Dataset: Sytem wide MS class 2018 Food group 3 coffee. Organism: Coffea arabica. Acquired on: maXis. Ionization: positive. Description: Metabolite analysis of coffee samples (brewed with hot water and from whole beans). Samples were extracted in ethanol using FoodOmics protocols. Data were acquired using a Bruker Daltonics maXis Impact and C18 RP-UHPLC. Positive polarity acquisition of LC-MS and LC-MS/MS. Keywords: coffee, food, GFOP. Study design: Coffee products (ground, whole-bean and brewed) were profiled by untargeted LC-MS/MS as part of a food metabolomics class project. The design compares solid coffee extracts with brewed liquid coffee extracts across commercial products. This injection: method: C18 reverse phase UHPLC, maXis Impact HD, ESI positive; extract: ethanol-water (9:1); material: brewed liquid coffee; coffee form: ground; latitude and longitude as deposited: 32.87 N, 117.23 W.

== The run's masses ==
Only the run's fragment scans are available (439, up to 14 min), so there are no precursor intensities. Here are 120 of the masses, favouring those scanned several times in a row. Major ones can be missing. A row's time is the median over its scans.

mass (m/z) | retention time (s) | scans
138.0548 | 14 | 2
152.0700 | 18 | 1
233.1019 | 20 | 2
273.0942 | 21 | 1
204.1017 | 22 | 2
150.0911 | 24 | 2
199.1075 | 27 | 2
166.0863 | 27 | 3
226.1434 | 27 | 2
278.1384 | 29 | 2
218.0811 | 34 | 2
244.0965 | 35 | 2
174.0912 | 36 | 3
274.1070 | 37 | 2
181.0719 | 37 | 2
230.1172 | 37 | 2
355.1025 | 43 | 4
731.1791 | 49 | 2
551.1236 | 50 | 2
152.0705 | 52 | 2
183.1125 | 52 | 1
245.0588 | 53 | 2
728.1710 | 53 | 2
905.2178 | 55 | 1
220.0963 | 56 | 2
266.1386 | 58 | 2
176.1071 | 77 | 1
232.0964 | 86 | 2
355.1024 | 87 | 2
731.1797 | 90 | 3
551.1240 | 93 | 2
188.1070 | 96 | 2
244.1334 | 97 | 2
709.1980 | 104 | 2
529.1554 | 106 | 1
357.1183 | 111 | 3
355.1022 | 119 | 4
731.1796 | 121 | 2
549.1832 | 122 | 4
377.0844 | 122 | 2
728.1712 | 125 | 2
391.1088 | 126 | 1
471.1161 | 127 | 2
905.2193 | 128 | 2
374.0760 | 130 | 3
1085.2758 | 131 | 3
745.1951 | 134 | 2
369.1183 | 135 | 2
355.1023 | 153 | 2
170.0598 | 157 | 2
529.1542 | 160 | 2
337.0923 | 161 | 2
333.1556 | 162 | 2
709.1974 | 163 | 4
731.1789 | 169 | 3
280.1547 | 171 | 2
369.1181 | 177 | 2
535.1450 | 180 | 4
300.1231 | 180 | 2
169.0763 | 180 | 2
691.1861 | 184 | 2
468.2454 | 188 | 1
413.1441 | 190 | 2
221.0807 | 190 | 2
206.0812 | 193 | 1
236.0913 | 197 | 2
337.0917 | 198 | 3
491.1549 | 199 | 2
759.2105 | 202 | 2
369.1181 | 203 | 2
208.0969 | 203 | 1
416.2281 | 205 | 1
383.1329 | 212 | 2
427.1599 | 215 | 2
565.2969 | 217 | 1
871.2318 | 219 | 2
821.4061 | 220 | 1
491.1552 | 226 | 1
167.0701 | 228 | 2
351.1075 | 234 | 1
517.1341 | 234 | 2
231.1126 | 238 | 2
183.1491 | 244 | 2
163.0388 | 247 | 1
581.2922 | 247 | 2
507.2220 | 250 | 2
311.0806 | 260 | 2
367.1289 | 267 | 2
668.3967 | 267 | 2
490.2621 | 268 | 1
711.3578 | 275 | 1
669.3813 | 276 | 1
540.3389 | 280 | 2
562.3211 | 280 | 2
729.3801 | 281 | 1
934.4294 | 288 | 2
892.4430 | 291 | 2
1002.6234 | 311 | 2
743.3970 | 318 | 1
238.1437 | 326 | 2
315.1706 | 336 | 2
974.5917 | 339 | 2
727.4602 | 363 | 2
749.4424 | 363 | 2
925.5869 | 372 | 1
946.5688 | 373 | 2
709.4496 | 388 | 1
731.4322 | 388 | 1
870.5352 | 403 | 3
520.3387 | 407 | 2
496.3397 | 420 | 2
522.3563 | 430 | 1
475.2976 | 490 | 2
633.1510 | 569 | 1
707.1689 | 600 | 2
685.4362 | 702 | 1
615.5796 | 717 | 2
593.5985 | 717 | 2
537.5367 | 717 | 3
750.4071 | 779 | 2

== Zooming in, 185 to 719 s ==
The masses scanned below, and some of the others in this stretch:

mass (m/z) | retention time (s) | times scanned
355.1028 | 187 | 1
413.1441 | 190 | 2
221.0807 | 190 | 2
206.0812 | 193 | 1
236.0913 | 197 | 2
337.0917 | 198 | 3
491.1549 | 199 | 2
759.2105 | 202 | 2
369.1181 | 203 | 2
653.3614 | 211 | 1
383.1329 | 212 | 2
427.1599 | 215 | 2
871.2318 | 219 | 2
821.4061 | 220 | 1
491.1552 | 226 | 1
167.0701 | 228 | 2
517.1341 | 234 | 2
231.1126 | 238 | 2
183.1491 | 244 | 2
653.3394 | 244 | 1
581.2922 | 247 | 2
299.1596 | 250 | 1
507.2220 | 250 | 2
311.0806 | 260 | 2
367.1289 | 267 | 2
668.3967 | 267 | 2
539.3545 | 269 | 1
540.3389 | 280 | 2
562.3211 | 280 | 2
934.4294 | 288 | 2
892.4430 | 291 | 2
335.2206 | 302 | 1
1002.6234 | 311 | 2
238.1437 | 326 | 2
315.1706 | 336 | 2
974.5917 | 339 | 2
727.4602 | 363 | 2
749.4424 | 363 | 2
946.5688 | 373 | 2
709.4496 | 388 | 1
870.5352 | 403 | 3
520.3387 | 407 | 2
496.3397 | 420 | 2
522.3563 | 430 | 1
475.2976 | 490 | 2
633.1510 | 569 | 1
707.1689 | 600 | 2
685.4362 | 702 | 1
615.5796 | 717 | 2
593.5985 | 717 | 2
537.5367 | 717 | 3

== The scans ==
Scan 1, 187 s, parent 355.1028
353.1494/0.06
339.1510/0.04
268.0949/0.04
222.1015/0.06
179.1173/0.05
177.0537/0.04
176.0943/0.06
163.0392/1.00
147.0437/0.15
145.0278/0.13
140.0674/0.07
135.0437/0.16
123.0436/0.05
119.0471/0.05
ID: Likely Chlorogenic Acid, O=C(C=Cc1ccc(O)c(O)c1)OC1CC(O)(C(=O)O)CC(O)C1O (C16H18O9, [M+H]+). (p = 0.82). Class: Cinnamic acids and derivatives.
Fragment ions: 123.0436 C7H7O2+; 135.0437 C8H7O2+ (piece *C=Cc1ccc(O)c(O)c1); 145.0278 C9H5O2+; 147.0437 C9H7O2+ coumaroyl acylium; 177.0537 C10H9O3+
Chance of each structure for C16H18O9 [M+H]+: Chlorogenic Acid, O=C(C=Cc1ccc(O)c(O)c1)OC1CC(O)(C(=O)O)CC(O)C1O 82%; Cryptochlorogenic acid, O=C(C=Cc1ccc(O)c(O)c1)OC1C(O)CC(O)(C(=O)O)CC1O 4%; something else 14%

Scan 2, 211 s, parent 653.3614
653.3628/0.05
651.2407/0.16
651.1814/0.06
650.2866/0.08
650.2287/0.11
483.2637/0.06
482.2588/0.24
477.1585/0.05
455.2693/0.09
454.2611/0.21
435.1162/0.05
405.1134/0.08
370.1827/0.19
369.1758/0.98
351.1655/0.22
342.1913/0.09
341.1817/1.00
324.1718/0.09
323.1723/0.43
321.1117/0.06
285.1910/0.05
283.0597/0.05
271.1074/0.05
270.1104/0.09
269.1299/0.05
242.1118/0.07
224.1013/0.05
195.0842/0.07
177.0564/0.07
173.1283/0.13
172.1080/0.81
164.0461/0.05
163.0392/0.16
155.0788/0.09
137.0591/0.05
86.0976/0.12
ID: By mass alone: 173.1283 C8H17N2O2+, 172.1080 C7H14N3O2+.

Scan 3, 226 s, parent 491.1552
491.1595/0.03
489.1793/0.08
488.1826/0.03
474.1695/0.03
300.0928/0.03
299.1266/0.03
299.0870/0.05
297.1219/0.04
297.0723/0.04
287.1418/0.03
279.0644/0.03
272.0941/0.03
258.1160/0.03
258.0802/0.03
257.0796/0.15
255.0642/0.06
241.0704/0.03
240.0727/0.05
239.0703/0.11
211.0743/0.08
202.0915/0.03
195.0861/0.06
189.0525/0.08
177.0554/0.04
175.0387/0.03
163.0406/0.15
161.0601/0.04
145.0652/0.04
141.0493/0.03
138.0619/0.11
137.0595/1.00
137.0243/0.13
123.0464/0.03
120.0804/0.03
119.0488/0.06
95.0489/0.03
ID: Tentative composition C24H27O11+. This scan alone may not settle the call. (p = 0.88).
Fragment ions: 119.0488 C8H7O+; 137.0243 C7H5O3+; 137.0595 C8H9O2+; 161.0601 C10H9O2+; 195.0861 C7H15O6+; 239.0703 C15H11O3+; 255.0642 C15H11O4+; 491.1595 precursor

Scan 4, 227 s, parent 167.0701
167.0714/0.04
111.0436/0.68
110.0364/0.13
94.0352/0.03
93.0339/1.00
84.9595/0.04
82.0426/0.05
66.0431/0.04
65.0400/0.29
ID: Likely 3-Ethoxy-4-hydroxybenzaldehyde, CCOc1cc(C=O)ccc1O (C9H10O3, [M+H]+). (p = 0.81).
Fragment ions: 93.0339 C6H5O+ (C3H6O2 lost); 110.0364 C6H6O2+•; 111.0436 C6H7O2+ (C3H4O lost); 167.0714 precursor
Chance of each structure for C9H10O3 [M+H]+: 3-Ethoxy-4-hydroxybenzaldehyde, CCOc1cc(C=O)ccc1O 81%; something else 19%

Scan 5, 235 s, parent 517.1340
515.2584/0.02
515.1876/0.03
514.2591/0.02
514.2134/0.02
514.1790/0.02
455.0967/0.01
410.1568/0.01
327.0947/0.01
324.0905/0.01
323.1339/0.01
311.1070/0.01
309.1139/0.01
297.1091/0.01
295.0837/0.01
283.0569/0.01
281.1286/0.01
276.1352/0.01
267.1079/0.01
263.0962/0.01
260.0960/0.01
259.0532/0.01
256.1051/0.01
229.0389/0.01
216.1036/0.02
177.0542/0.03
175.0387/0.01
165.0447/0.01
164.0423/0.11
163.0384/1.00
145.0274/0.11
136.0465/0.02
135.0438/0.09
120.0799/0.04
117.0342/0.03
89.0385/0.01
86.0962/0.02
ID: C25H25O12+; most likely C25H24O12 as [M+H]+. No structure assigned. This scan alone may not settle the call. (p = 0.87).
Fragment ions: 135.0438 C8H7O2+
Chance of each structure for C25H24O12 [M+H]+: Isochlorogenic acid A, O=C(C=Cc1ccc(O)c(O)c1)OC1CC(O)(C(=O)O)CC(OC(=O)C=Cc2ccc(O)c(O)c2)C1O 20%; Cynarin, O=C(C=Cc1ccc(O)c(O)c1)OC1CC(OC(=O)C=Cc2ccc(O)c(O)c2)(C(=O)O)CC(O)C1O 6%; O=C(C=Cc1ccc(O)c(O)c1)OC1CC(O)(C(=O)O)CC(O)C1OC(=O)C=Cc1cc(O)cc(O)c1 5%; O=C(C=Cc1ccc(O)c(O)c1)OC1CCC(OC(=O)C=Cc2ccc(O)c(O)c2)(C(=O)O)C(O)C1O 4%; 3,4-di-O-caffeoylquinic acid, O=C(C=Cc1ccc(O)c(O)c1)OC1CC(O)(C(=O)O)CC(O)C1OC(=O)C=Cc1ccc(O)c(O)c1 4%; something else 61%

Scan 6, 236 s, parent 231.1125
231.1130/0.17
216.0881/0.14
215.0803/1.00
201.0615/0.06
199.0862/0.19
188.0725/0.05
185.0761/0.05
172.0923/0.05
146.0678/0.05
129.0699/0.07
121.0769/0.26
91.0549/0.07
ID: Tentative composition C13H15N2O2+. The call may need more than this one scan.

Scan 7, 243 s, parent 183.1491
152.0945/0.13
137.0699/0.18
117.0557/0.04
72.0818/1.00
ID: The ion is C10H19N2O+. This scan alone may not settle the call.

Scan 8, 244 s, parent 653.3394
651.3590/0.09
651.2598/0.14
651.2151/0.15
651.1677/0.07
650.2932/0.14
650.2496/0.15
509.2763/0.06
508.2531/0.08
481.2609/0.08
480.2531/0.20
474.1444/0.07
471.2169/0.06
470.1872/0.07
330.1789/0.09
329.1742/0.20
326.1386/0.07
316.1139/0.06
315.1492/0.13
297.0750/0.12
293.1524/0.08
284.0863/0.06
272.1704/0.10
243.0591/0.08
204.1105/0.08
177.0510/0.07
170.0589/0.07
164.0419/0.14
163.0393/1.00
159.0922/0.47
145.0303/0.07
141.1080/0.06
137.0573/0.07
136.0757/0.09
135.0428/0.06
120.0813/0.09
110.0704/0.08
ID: By mass alone: 159.0922 C10H11N2+, 136.0757 C8H10NO+, 120.0813 C8H10N+.

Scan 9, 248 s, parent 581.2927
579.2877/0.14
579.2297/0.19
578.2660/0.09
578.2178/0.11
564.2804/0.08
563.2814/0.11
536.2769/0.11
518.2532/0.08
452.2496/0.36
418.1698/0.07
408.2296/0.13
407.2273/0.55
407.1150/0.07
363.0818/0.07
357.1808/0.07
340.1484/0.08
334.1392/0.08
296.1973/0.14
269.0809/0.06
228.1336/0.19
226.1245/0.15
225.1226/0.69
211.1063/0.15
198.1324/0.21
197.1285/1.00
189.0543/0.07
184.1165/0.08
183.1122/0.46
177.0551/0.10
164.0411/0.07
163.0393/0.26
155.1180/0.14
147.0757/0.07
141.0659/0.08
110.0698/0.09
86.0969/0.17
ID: Tentative composition C26H41N6O9+. (p = 0.69).
Fragment ions: 86.0969 C5H12N+; 141.0659 C6H9N2O2+; 147.0757 C5H11N2O3+; 155.1180 C8H15N2O+; 177.0551 C10H9O3+; 183.1122 C9H15N2O2+; 189.0543 C11H9O3+; 197.1285 C10H17N2O2+; 211.1063 C8H13N5O2+•; 225.1226 C11H17N2O3+; 228.1336 C10H18N3O3+; 269.0809 C16H13O4+; 296.1973 C15H26N3O3+; 334.1392 C16H20N3O5+; 357.1808 C20H25N2O4+; 363.0818 C16H15N2O8+; 452.2496 C21H34N5O6+; 563.2814 C26H39N6O8+ (H2O lost)

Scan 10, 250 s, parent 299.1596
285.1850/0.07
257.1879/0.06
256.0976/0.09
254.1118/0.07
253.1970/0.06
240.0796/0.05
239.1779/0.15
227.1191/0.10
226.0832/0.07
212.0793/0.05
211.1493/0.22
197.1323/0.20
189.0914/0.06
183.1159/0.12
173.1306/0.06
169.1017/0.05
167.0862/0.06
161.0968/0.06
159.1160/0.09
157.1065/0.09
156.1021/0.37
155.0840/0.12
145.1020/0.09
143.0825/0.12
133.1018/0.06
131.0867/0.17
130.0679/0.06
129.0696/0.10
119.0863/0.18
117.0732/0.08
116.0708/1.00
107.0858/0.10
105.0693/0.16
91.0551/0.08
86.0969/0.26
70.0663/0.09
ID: By mass alone: 169.1017 C13H13+, 167.0862 C13H11+, 156.1021 C8H14NO2+, 133.1018 C10H13+, 129.0696 C10H9+, 116.0708 C5H10NO2+, 107.0858 C8H11+, 105.0693 C8H9+, 86.0969 C5H12N+. Tentative formulas, best first: C14H23N2O5+, score 0.14.

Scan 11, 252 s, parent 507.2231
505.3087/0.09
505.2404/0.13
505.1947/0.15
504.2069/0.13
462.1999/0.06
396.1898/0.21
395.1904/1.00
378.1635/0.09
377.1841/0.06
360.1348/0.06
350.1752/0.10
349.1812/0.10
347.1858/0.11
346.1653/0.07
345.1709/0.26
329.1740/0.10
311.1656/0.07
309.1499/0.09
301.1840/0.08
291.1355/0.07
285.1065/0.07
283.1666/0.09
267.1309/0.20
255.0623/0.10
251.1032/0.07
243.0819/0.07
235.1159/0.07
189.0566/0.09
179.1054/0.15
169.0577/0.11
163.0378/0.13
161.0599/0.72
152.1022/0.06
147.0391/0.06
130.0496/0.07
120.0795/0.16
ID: Precursor loses C6H10O5 to 345.1709. By mass alone: 130.0496 C5H8NO3+.

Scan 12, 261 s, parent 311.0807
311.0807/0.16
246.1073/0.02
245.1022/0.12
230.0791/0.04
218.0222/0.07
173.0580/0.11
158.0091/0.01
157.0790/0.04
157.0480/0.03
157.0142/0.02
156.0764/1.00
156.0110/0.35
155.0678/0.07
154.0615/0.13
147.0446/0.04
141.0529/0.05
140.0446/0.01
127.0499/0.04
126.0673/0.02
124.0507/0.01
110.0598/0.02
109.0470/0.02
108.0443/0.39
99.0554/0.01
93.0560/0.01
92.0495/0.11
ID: Likely Sulfadimethoxine, COc1cc(NS(=O)(=O)c2ccc(N)cc2)nc(OC)n1 (C12H14N4O4S, [M+H]+). (p = 0.79). Class: Benzene and substituted derivatives.
Fragment ions: 92.0495 C6H6N+ (piece *c1ccc(N)cc1); 108.0443 C6H6NO+; 127.0499 C5H7N2O2+; 147.0446 C9H7O2+; 154.0615 C6H8N3O2+ (piece *Nc1cc(OC)nc(OC)n1); 156.0110 C6H6NO2S+ (piece *S(=O)(=O)c1ccc(N)cc1); 156.0764 C6H10N3O2+ (piece *Nc1cc(OC)nc(OC)n1); 173.0580 C9H7N3O+•; 218.0222 C6H8N3O4S+ (piece *S(=O)(=O)Nc1cc(OC)nc(OC)n1); 311.0807 precursor
Chance of each structure for C12H14N4O4S [M+H]+: Sulfadimethoxine, COc1cc(NS(=O)(=O)c2ccc(N)cc2)nc(OC)n1 79%; sulphamoprine, COc1cc(OC)nc(NS(=O)(=O)c2ccc(N)cc2)n1 9%; Sulfadoxine, COc1ncnc(NS(=O)(=O)c2ccc(N)cc2)c1OC 5%; something else 7%

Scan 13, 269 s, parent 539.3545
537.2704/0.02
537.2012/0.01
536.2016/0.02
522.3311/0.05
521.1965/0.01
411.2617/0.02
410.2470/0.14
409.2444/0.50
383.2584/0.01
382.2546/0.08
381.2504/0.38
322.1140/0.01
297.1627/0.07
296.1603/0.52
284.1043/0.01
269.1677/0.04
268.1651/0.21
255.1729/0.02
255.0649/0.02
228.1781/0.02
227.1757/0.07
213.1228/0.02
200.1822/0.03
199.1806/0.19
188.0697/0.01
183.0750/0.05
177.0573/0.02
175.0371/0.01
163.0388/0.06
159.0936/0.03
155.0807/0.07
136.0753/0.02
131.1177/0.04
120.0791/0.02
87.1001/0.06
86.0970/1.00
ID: By mass alone: 86.0970 C5H12N+.

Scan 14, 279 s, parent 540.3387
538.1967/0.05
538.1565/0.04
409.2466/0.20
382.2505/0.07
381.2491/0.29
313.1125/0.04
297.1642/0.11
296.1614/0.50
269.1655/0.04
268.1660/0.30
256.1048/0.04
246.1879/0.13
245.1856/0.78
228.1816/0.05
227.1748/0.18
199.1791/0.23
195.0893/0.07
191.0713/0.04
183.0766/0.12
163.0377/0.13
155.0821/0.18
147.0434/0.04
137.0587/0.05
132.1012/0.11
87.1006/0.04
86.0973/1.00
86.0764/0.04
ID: C26H46N5O7+; most likely C26H45N5O7 as [M+H]+. No structure assigned. (p = 0.90). Class: Polypeptides.
Fragment ions: 86.0973 C5H12N+; 132.1012 C6H14NO2+; 147.0434 C9H7O2+; 155.0821 C7H11N2O2+; 183.0766 C8H11N2O3+; 191.0713 C11H11O3+; 227.1748 C12H23N2O2+; 228.1816 C10H22N5O+; 245.1856 C12H25N2O3+; 268.1660 C13H22N3O3+; 269.1655 C17H21N2O+; 296.1614 C14H22N3O4+; 381.2491 C19H33N4O4+

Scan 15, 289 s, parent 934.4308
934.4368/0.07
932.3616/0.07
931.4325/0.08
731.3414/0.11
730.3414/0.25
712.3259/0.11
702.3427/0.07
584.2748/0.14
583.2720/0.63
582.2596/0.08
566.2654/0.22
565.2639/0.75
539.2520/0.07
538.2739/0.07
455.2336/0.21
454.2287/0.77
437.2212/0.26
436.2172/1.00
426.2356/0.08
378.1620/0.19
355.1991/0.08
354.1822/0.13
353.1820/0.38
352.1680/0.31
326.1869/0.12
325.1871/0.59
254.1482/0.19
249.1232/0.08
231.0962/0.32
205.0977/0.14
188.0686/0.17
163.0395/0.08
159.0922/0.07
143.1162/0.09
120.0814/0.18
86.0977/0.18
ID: Tentative composition C45H60N9O13+. (p = 0.65).
Fragment ions: 120.0814 C8H10N+; 159.0922 C10H11N2+; 188.0686 C7H6N7+; 205.0977 C11H13N2O2+; 231.0962 C7H13N5O4+•; 249.1232 C13H17N2O3+; 326.1869 C19H24N3O2+; 352.1680 C9H22N9O6+; 354.1822 C20H24N3O3+; 436.2172 C19H34NO10+; 583.2720 C25H39N6O10+; 934.4368 precursor

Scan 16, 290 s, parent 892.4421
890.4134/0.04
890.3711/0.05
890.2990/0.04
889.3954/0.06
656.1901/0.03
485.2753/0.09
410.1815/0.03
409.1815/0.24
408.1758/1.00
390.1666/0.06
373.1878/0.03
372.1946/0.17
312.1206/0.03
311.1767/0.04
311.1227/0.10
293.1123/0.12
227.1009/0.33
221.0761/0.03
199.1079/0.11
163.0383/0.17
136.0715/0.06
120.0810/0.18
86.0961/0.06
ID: C45H62N7O12+; most likely C45H61N7O12 as [M+H]+. No structure assigned. (p = 0.77).
Fragment ions: 86.0961 C5H12N+; 120.0810 C8H10N+; 136.0715 C3H10N3O3+; 199.1079 C9H15N2O3+; 293.1123 C14H17N2O5+

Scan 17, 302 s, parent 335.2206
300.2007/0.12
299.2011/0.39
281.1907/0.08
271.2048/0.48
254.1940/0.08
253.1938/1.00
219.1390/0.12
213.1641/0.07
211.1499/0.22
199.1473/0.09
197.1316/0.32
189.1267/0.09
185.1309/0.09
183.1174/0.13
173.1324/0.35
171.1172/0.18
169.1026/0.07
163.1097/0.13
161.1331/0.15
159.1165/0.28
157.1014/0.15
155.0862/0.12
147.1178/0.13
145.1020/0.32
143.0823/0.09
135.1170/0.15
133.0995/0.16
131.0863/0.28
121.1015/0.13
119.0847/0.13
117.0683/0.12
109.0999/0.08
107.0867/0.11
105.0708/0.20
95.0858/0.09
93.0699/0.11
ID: C20H31O4+; most likely C20H30O4 as [M+H]+. No structure assigned. (p = 0.90).
Fragment ions: 93.0699 C7H9+; 95.0858 C7H11+; 105.0708 C8H9+; 119.0847 C9H11+; 121.1015 C9H13+; 131.0863 C10H11+; 135.1170 C10H15+; 145.1020 C11H13+; 147.1178 C11H15+; 155.0862 C12H11+; 157.1014 C12H13+; 159.1165 C12H15+; 161.1331 C12H17+; 171.1172 C13H15+; 173.1324 C13H17+; 183.1174 C14H15+; 189.1267 C13H17O+; 199.1473 C15H19+; 213.1641 C16H21+; 219.1390 C14H19O2+; 271.2048 C19H27O+ (CH2O2 + H2O lost); 281.1907 C20H25O+ (3 H2O lost); 299.2011 C20H27O2+ (2 H2O lost)

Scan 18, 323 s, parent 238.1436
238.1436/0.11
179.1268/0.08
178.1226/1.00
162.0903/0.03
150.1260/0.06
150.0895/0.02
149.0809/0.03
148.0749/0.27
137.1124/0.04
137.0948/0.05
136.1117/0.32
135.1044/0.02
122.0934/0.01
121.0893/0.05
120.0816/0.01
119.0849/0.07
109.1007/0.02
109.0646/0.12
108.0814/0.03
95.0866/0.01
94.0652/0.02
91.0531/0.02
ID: C13H20NO3+; most likely C13H19NO3 as [M+H]+. No structure assigned. (p = 0.88).
Fragment ions: 109.0646 C7H9O+; 119.0849 C9H11+; 136.1117 C9H14N+; 148.0749 C9H10NO+ (C4H10O2 lost); 178.1226 C11H16NO+ (C2H4O2 lost); 238.1436 precursor

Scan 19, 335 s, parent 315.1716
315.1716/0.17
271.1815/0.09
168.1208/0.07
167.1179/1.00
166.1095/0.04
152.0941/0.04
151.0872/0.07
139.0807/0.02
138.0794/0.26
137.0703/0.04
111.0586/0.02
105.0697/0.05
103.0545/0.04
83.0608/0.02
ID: Tentative composition C18H23N2O3+. (p = 0.59).
Fragment ions: 105.0697 C8H9+; 137.0703 C7H9N2O+; 138.0794 C7H10N2O+•; 151.0872 C8H11N2O+; 167.1179 C9H15N2O+; 271.1815 C17H23N2O+ (CO2 lost); 315.1716 precursor

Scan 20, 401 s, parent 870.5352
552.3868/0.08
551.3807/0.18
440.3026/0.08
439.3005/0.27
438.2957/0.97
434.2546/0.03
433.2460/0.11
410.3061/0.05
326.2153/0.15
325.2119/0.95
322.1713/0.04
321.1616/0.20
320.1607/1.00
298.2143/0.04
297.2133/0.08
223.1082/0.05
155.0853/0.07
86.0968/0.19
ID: Tentative composition C45H72N7O10+. (p = 0.64).
Fragment ions: 86.0968 C5H12N+; 155.0853 C12H11+; 223.1082 C11H15N2O3+; 297.2133 C11H29N4O5+; 325.2119 C17H29N2O4+; 410.3061 C27H40NO2+

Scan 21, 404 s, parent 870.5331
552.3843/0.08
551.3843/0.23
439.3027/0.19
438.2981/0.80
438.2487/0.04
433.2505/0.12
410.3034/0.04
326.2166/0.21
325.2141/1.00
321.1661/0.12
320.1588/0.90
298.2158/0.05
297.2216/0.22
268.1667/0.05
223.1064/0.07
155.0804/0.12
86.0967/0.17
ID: Tentative composition C45H72N7O10+. (p = 0.64).
Fragment ions: 86.0967 C5H12N+; 155.0804 C5H9N5O+•; 297.2216 C21H29O+; 298.2158 C20H28NO+; 325.2141 C18H25N6+; 410.3034 C23H36N7+; 551.3843 C34H51N2O4+

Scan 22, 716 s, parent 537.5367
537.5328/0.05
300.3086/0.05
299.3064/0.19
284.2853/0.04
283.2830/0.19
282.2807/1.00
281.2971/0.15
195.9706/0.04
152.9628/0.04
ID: Tentative composition C34H69N2O2+. This scan alone may not settle the call.

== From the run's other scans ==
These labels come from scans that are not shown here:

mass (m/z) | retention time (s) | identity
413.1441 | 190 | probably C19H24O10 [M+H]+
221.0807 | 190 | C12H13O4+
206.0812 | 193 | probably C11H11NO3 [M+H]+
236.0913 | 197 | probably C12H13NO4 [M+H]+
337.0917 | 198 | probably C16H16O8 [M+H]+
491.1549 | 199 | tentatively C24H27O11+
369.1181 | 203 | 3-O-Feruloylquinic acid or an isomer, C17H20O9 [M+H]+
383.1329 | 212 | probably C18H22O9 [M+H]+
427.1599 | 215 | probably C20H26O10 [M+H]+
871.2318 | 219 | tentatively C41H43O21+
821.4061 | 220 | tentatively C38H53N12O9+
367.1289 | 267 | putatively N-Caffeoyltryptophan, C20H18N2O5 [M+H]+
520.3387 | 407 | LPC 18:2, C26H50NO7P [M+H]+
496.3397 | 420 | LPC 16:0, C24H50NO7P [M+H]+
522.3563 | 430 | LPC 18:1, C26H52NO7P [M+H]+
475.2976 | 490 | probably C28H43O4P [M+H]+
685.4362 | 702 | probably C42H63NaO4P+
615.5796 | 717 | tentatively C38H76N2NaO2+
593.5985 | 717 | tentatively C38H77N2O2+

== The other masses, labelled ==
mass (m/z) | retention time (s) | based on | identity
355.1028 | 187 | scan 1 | likely Chlorogenic Acid, C16H18O9 [M+H]+
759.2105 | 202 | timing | probably [2M+Na]+ of the molecule that gives 369.1181 (3-O-Feruloylquinic acid or an isomer)
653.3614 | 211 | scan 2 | unlabelled
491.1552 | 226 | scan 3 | tentatively C24H27O11+
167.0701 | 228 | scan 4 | likely 3-Ethoxy-4-hydroxybenzaldehyde, C9H10O3 [M+H]+
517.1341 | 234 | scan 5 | probably C25H24O12 [M+H]+
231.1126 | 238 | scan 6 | tentatively C13H15N2O2+
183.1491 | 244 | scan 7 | probably C10H19N2O+
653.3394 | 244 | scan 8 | unlabelled
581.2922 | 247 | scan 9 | tentatively C26H41N6O9+
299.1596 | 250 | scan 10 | unlabelled
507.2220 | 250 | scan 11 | unlabelled
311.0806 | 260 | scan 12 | likely Sulfadimethoxine, C12H14N4O4S [M+H]+, often an added standard
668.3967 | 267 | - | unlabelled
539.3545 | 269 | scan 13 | unlabelled
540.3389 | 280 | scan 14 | probably C26H45N5O7 [M+H]+
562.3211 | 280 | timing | probably [M+Na]+ of the molecule that gives 540.3389 (C26H45N5O7)
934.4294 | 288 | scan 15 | tentatively C45H60N9O13+
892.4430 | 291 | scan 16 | probably C45H61N7O12 [M+H]+
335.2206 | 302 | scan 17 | probably C20H30O4 [M+H]+
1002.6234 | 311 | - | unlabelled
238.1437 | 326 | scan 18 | probably C13H19NO3 [M+H]+
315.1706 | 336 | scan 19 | tentatively C18H23N2O3+
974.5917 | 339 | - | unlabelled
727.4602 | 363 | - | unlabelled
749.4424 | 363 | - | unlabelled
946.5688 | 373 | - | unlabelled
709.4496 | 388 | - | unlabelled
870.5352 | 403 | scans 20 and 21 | tentatively C45H72N7O10+
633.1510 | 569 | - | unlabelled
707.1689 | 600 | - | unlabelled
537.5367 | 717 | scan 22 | tentatively C34H69N2O2+

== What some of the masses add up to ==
- At 203 s, 2 masses probably come from one molecule, 3-O-Feruloylquinic acid or an isomer (C17H20O9): 369.1181 [M+H]+ and 759.2105 [2M+Na]+.
- At 280 s, 2 masses probably come from one molecule, C26H45N5O7: 540.3389 [M+H]+ and 562.3211 [M+Na]+.